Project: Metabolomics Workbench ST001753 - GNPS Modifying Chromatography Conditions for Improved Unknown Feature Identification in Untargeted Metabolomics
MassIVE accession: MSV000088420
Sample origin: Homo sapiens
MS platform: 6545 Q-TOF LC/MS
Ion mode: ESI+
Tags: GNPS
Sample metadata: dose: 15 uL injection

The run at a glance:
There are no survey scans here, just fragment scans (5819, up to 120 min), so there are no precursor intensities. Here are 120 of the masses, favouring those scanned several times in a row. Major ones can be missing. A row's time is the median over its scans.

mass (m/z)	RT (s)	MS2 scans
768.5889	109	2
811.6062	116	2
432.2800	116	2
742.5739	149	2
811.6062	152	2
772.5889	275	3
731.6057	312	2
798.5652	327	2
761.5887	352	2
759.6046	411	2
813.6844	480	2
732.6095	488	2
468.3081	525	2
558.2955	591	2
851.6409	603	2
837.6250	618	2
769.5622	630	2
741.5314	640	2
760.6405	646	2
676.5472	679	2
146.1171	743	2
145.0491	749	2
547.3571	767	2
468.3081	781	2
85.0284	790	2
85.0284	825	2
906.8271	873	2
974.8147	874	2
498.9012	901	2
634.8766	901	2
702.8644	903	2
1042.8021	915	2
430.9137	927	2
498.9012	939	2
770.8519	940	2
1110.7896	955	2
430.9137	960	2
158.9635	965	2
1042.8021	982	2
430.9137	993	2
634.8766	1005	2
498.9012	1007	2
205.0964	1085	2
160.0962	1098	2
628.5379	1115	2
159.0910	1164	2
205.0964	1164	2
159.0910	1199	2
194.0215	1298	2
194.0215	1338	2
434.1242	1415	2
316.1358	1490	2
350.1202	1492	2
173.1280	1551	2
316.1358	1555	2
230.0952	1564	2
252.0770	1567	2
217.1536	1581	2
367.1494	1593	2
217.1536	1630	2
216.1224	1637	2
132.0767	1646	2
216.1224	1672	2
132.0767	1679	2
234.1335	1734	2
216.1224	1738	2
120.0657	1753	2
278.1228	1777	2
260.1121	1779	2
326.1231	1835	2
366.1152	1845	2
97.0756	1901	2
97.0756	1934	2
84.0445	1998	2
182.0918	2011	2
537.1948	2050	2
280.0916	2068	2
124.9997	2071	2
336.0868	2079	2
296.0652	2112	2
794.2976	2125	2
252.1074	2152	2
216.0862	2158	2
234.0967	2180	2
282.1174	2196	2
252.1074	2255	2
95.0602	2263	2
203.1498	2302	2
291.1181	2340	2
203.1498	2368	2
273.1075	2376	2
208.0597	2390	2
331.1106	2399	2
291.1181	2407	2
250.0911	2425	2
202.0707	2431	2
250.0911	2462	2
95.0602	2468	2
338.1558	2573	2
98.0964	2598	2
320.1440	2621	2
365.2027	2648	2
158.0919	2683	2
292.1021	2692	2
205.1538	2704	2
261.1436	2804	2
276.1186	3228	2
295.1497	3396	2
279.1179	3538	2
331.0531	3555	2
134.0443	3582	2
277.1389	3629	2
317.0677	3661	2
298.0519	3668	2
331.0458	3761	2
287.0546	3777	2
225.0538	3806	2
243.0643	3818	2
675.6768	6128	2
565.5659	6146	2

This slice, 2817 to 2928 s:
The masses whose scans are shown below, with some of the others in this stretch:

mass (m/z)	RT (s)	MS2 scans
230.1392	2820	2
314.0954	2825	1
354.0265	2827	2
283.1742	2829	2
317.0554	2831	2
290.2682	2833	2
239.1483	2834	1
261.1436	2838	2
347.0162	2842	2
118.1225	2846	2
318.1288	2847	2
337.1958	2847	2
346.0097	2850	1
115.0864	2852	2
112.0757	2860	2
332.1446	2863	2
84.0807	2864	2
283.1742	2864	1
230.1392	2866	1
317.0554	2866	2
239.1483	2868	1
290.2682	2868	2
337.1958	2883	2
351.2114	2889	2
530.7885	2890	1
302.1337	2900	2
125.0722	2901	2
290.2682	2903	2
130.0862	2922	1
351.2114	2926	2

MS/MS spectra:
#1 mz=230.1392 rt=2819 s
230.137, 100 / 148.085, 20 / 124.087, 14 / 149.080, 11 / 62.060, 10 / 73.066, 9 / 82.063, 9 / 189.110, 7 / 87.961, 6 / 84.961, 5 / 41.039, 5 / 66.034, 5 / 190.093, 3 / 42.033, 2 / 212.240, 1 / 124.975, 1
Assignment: Low-mass fragments fit 73.066 C4H9O+, 66.034 C4H4N+, 62.060 C2H8NO+, 42.033 C2H4N+, 41.039 C3H5+.

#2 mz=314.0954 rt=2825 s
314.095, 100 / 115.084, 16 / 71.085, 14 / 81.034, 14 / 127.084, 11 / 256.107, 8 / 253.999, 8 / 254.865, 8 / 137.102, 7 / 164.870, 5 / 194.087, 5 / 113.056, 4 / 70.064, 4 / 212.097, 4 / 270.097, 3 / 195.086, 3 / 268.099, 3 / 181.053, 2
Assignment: Ion formula probably C10H17N3NaO7+. A better scan would help confirm this.

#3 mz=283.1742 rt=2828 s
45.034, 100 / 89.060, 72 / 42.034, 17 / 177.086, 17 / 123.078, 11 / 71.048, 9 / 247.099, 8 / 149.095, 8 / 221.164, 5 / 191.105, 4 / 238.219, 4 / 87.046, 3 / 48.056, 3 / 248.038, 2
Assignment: Likely formula C12H26O7 ([M+H]+, ion C12H27O7+). A better scan would help confirm this.
Peaks: 89.060: C4H9O2+; 71.048: C4H7O+; 45.034: C2H5O+
Possible structures for C12H26O7 [M+H]+ (probability): Hexaethylene glycol, OCCOCCOCCOCCOCCOCCO: 0.24; none of these: 0.76

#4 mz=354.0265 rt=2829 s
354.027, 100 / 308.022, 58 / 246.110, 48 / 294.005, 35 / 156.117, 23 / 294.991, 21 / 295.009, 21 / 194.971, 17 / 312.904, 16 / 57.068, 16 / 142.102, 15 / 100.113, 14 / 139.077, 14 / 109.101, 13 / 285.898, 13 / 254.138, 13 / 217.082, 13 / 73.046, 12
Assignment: Precursor loses CH2O2 to 308.022, C2H4O2 to 294.005. Low-mass fragments fit 109.101 C8H13+, 100.113 C6H14N+.

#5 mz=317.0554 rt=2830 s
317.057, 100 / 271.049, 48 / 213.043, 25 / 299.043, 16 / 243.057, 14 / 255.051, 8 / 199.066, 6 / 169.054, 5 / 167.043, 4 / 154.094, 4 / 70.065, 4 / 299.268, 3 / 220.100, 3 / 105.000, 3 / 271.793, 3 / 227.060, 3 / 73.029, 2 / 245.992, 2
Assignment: Precursor loses CH2O2 to 271.049. Low-mass fragments fit 70.065 C4H8N+. Formula candidates: C10H13N4O6S+, score 0.15.

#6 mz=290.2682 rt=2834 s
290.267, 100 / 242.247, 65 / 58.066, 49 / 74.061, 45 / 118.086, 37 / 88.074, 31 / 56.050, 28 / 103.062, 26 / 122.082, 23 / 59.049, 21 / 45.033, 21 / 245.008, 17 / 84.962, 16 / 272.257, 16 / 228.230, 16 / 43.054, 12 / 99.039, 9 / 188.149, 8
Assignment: Likely formula C16H35NO3 ([M+H]+, ion C16H36NO3+).
Peaks: 290.267: C16H36NO3+ (precursor); 272.257: C16H34NO2+ (loss of H2O); 242.247: C15H32NO+ (loss of CH4O2); 228.230: C14H30NO+ (loss of C2H6O2); 122.082: C4H12NO3+; 118.086: C5H12NO2+; 74.061: C3H8NO+; 59.049: C3H7O+; 58.066: C3H8N+; 56.050: C3H6N+; 45.033: C2H5O+; 43.054: C3H7+
Possible structures for C16H35NO3 [M+H]+ (probability): N,N-bis(2-hydroxyethyl)dodecan-1-amine oxide, CCCCCCCCCCCC[N+]([O-])(CCO)CCO: 0.41; none of these: 0.59

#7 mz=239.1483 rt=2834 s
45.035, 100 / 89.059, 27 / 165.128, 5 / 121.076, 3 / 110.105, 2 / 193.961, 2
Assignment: [M+H]+ of C10H22O6; best candidate, uncertain: pentaethylene glycol, OCCOCCOCCOCCOCCO. A better scan would help confirm this.
Peaks: 89.059: C4H9O2+; 45.035: C2H5O+
Possible structures for C10H22O6 [M+H]+ (probability): pentaethylene glycol, OCCOCCOCCOCCOCCO: 0.61; none of these: 0.39

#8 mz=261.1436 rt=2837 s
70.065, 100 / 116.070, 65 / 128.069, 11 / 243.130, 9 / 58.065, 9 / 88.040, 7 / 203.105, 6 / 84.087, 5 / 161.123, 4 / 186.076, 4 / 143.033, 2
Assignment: Level 4: C11H20N2O5 | [M+H]+.
Peaks: 116.070: C5H10NO2+; 88.040: C3H6NO2+; 70.065: C4H8N+; 58.065: C3H8N+

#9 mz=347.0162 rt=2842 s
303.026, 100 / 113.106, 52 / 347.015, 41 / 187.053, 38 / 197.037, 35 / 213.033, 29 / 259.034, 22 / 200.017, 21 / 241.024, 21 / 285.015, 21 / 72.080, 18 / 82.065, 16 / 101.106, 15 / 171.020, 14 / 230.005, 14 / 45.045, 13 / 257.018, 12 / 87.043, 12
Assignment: Ion formula probably C10H16N2NaO4S3+.
Peaks: 347.015: C10H16N2NaO4S3+ (precursor); 303.026: C9H16N2NaO2S3+ (loss of CO2); 285.015: C9H14N2NaOS3+ (loss of CH2O3); 259.034: C10H13NO3S2+•; 257.018: C10H11NO3S2+•; 241.024: C7H10N2NaO4S+; 213.033: C8H9N2O3S+; 200.017: C6H11NNaOS2+; 197.037: C8H9N2O2S+; 187.053: C7H11N2O2S+; 171.020: C4H8N2NaO2S+; 113.106: C6H13N2+; 87.043: C4H7O2+; 82.065: C5H8N+; 72.080: C4H10N+

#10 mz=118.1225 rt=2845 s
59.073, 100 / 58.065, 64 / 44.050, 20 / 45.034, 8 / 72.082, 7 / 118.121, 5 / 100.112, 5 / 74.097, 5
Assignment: [M+H]+ of C6H15NO, probably N,N-Diethylethanolamine, CCN(CC)CCO. Class: Organonitrogen compounds.
Peaks: 118.121: C6H16NO+ (precursor); 100.112: C6H14N+ (loss of H2O); 74.097: C4H12N+ (loss of C2H4O); 72.082: C4H10N+ (loss of C2H6O); 58.065: C3H8N+ (loss of C3H8O); 45.034: C2H5O+ (loss of C4H11N); 44.050: C2H6N+ (loss of C4H10O)
Possible structures for C6H15NO [M+H]+ (probability): N,N-Diethylethanolamine, CCN(CC)CCO: 0.80; none of these: 0.20

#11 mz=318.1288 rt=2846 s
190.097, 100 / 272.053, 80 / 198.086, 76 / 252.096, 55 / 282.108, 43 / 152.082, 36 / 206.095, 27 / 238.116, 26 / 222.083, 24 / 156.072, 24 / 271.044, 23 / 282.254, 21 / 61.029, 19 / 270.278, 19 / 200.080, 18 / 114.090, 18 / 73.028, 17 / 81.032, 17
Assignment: Likely formula C12H19N3O7 ([M+H]+, ion C12H20N3O7+). A better scan would help confirm this.
Peaks: 282.108: C12H16N3O5+ (loss of 2 H2O); 200.080: C11H10N3O+; 198.086: C8H12N3O3+; 190.097: C10H12N3O+; 152.082: C7H10N3O+; 114.090: C6H12NO+; 81.032: C3H3N3+•; 73.028: C3H5O2+; 61.029: C2H5O2+

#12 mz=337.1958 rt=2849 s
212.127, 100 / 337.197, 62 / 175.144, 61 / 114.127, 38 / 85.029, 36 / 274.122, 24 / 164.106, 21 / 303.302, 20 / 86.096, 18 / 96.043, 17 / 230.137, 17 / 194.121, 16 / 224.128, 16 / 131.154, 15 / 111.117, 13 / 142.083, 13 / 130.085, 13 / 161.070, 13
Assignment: Precursor loses C6H10O5 to 175.144. Low-mass fragments fit 131.154 C7H19N2+, 114.127 C7H16N+, 111.117 C8H15+, 86.096 C5H12N+, 85.029 C4H5O2+. Formula candidates: C14H29N2O7+, score 0.45.

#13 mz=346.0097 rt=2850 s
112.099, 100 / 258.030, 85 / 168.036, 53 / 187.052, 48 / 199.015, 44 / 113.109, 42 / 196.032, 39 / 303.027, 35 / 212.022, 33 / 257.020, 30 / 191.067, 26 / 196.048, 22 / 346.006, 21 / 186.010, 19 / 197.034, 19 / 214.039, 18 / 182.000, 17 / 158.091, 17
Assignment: Unassigned.

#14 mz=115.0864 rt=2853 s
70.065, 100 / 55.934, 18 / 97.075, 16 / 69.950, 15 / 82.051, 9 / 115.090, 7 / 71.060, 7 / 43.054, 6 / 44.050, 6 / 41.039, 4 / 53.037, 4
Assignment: Ion formula C5H11N2O+; adduct and structure open. Class: Carboxylic acids and derivatives.
Peaks: 97.075: C5H9N2+ (loss of H2O); 71.060: C3H7N2+ (loss of C2H4O); 70.065: C4H8N+ (loss of CH3NO); 44.050: C2H6N+ (loss of C3H5NO); 43.054: C3H7+ (loss of C2H4N2O); 41.039: C3H5+ (loss of C2H6N2O)
Possible structures (probability): 3-aminopiperidin-2-one, NC1CCCNC1=O as [M+H]+: 0.22; Ornithine, NCCCC(N)C(=O)O as [M+H-H2O]+: 0.16; prolinamide, NC(=O)C1CCCN1 as [M+H]+: 0.04; none of these: 0.58

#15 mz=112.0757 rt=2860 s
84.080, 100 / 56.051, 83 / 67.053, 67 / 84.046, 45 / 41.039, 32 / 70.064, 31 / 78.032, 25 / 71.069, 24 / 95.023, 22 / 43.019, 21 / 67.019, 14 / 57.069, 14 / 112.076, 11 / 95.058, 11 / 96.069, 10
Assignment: Likely formula C6H9NO ([M+H]+, ion C6H10NO+). A better scan would help confirm this.
Peaks: 112.076: C6H10NO+ (precursor); 84.080: C5H10N+ (loss of CO); 70.064: C4H8N+ (loss of C2H2O); 67.053: C5H7+ (loss of CH3NO); 57.069: C4H9+ (loss of C2HNO); 43.019: C2H3O+ (loss of C4H7N); 41.039: C3H5+ (loss of C3H5NO)
Possible structures for C6H9NO [M+H]+ (probability): 2,3,4,5-tetrahydropyridine-6-carbaldehyde, O=CC1=NCCCC1: 0.29; 1,2,3,4-tetrahydropyridine-5-carbaldehyde, O=CC1=CNCCC1: 0.07; none of these: 0.64

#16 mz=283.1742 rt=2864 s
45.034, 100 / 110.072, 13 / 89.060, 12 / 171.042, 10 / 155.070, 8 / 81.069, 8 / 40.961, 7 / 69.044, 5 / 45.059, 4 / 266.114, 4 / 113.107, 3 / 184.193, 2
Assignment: [M+H]+ of C12H26O7, probably Hexaethylene glycol, OCCOCCOCCOCCOCCOCCO. Class: Organooxygen compounds. A better scan would help confirm this.
Peaks: 155.070: C8H11O3+; 89.060: C4H9O2+ from *CCOCCO; 81.069: C6H9+; 45.034: C2H5O+
Possible structures for C12H26O7 [M+H]+ (probability): Hexaethylene glycol, OCCOCCOCCOCCOCCOCCO: 0.89; none of these: 0.11

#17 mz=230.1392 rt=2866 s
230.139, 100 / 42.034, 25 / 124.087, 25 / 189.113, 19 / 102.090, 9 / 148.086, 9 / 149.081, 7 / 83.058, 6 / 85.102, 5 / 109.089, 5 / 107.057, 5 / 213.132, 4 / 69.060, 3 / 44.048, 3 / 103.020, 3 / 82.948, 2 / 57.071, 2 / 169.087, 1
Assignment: Ion formula C12H16N5+; adduct and structure open. Class: Diazines. A better scan would help confirm this.
Peaks: 230.139: C12H16N5+ (precursor); 189.113: C10H13N4+ (loss of C2H3N); 149.081: C7H9N4+ (loss of C5H7N); 148.086: C8H10N3+ (loss of C4H6N2); 124.087: C6H10N3+; 42.034: C2H4N+

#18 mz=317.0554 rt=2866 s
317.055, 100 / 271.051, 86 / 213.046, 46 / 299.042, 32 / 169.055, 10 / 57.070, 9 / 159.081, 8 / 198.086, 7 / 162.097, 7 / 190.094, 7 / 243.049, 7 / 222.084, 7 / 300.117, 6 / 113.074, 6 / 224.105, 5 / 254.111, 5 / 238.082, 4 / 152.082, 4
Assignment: Precursor loses CH2O2 to 271.051. Low-mass fragments fit 57.070 C4H9+. Formula candidates: C10H13N4O6S+, score 0.13.

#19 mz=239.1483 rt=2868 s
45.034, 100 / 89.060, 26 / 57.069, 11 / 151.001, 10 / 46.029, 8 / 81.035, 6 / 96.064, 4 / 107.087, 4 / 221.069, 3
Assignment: [M+H]+ of C10H22O6; best candidate, uncertain: pentaethylene glycol, OCCOCCOCCOCCOCCO.
Peaks: 89.060: C4H9O2+; 45.034: C2H5O+
Possible structures for C10H22O6 [M+H]+ (probability): pentaethylene glycol, OCCOCCOCCOCCOCCO: 0.57; none of these: 0.43

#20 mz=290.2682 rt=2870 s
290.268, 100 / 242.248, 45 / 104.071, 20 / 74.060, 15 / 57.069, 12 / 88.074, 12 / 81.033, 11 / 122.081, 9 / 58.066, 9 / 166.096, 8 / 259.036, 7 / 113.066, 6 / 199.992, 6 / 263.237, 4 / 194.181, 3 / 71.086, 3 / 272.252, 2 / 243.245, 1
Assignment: Likely formula C16H35NO3 ([M+H]+, ion C16H36NO3+).
Peaks: 290.268: C16H36NO3+ (precursor); 242.248: C15H32NO+ (loss of CH4O2); 122.081: C4H12NO3+; 104.071: C4H10NO2+; 81.033: C5H5O+; 74.060: C3H8NO+; 71.086: C5H11+; 57.069: C4H9+

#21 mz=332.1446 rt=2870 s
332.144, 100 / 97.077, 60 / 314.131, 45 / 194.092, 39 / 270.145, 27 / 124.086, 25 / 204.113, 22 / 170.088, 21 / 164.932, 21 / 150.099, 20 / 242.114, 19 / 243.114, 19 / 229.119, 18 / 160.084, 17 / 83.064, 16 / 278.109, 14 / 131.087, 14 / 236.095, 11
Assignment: Ion formula probably C13H22N3O7+.
Peaks: 332.144: C13H22N3O7+ (precursor); 270.145: C12H20N3O4+ (loss of CH2O3); 242.114: C10H16N3O4+ (loss of C3H6O3); 229.119: C10H17N2O4+; 204.113: C11H14N3O+; 194.092: C9H12N3O2+; 124.086: C6H10N3+; 97.077: C5H9N2+

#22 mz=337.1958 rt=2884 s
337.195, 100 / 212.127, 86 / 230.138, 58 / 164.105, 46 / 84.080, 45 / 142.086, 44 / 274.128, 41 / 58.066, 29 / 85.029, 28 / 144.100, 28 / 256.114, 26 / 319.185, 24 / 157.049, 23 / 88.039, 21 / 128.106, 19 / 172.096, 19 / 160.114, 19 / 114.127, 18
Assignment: Likely formula C14H28N2O7 ([M+H]+, ion C14H29N2O7+).
Peaks: 337.195: C14H29N2O7+ (precursor); 319.185: C14H27N2O6+ (loss of H2O); 274.128: C12H20NO6+; 230.138: C11H20NO4+; 212.127: C11H18NO3+; 172.096: C8H14NO3+; 157.049: C7H9O4+; 142.086: C7H12NO2+; 114.127: C7H16N+; 88.039: C3H6NO2+; 85.029: C4H5O2+; 58.066: C3H8N+

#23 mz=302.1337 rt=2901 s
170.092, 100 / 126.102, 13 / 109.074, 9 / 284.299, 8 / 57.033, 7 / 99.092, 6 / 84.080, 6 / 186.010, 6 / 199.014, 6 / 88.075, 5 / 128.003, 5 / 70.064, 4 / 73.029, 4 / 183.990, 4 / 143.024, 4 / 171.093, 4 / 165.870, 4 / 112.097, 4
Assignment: Ion formula probably C12H20N3O6+. A better scan would help confirm this.
Peaks: 170.092: C7H12N3O2+; 126.102: C6H12N3+; 99.092: C5H11N2+; 88.075: C4H10NO+; 84.080: C5H10N+; 73.029: C3H5O2+; 70.064: C4H8N+; 57.033: C3H5O+
Possible structures (probability): C[n+]1cc(CC(N)C(=O)O)n(C2OC(CO)C(O)C2O)c1 as [M]+: 0.08; Cn1cncc1CC(NC1OC(CO)C(O)C1O)C(=O)O as [M+H]+ (in silico): 0.06; none of these: 0.86

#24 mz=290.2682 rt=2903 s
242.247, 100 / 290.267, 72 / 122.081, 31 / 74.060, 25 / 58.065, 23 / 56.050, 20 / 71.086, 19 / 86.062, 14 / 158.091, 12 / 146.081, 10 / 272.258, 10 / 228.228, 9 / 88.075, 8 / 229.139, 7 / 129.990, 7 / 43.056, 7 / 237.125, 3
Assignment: [M+H]+ of C16H35NO3; a weak lead is N,N-bis(2-hydroxyethyl)dodecan-1-amine oxide, CCCCCCCCCCCC[N+]([O-])(CCO)CCO or something close to it. Class: Organonitrogen compounds.
Peaks: 290.267: C16H36NO3+ (precursor); 272.258: C16H34NO2+ (loss of H2O); 242.247: C15H32NO+ (loss of CH4O2); 122.081: C4H12NO3+; 88.075: C4H10NO+; 74.060: C3H8NO+; 71.086: C5H11+; 58.065: C3H8N+; 56.050: C3H6N+

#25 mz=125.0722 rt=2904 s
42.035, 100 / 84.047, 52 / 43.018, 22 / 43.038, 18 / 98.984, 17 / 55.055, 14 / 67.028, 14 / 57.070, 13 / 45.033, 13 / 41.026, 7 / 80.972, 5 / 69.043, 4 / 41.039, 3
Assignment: Low-mass fragments fit 57.070 C4H9+, 45.033 C2H5O+, 43.018 C2H3O+.

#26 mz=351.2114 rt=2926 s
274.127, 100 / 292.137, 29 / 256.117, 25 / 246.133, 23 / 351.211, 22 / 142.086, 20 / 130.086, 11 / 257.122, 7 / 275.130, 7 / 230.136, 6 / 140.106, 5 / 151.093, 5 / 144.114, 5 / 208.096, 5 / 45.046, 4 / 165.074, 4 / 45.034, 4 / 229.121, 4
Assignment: Precursor loses C3H9N to 292.137. Formula candidates: C15H31N2O7+, score 0.16.

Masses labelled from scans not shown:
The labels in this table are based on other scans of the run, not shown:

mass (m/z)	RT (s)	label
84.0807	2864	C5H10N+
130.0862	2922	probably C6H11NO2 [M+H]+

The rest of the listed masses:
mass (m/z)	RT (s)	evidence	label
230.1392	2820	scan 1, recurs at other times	no label (perhaps background, or a peak's tail)
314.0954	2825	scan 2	tentatively C10H17N3NaO7+
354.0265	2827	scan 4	no label
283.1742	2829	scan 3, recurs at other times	probably C12H26O7 [M+H]+ (perhaps background, or a peak's tail)
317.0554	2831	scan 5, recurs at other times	no label (perhaps background, or a peak's tail)
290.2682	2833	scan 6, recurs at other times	probably C16H35NO3 [M+H]+ (perhaps background, or a peak's tail)
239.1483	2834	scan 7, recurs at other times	tentatively pentaethylene glycol, C10H22O6 [M+H]+, usually a lab contaminant (perhaps background, or a peak's tail)
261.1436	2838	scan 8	probably C11H20N2O5 [M+H]+
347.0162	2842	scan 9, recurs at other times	tentatively C10H16N2NaO4S3+ (perhaps background, or a peak's tail)
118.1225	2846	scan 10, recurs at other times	likely N,N-Diethylethanolamine, C6H15NO [M+H]+, usually a lab contaminant (perhaps background, or a peak's tail)
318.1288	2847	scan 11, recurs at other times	probably C12H19N3O7 [M+H]+ (perhaps background, or a peak's tail)
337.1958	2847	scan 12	no label
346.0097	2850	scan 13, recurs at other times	no label (perhaps background, or a peak's tail)
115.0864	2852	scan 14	C5H11N2O+
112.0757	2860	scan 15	probably C6H9NO [M+H]+
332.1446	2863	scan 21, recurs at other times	tentatively C13H22N3O7+ (perhaps background, or a peak's tail)
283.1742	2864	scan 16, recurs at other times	likely Hexaethylene glycol, C12H26O7 [M+H]+, usually a lab contaminant (perhaps background, or a peak's tail)
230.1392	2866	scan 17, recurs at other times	probably C12H16N5+ (perhaps background, or a peak's tail)
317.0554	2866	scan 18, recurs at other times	no label (perhaps background, or a peak's tail)
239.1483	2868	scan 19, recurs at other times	tentatively pentaethylene glycol, C10H22O6 [M+H]+, usually a lab contaminant (perhaps background, or a peak's tail)
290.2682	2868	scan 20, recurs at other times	probably C16H35NO3 [M+H]+ (perhaps background, or a peak's tail)
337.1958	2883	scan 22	probably C14H28N2O7 [M+H]+
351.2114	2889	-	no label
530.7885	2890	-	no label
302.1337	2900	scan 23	tentatively C12H20N3O6+
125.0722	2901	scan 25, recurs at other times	no label (perhaps background, or a peak's tail)
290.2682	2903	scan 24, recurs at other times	tentatively N,N-bis(2-hydroxyethyl)dodecan-1-amine oxide or an isomer, C16H35NO3 [M+H]+, usually a lab contaminant (perhaps background, or a peak's tail)
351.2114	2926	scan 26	no label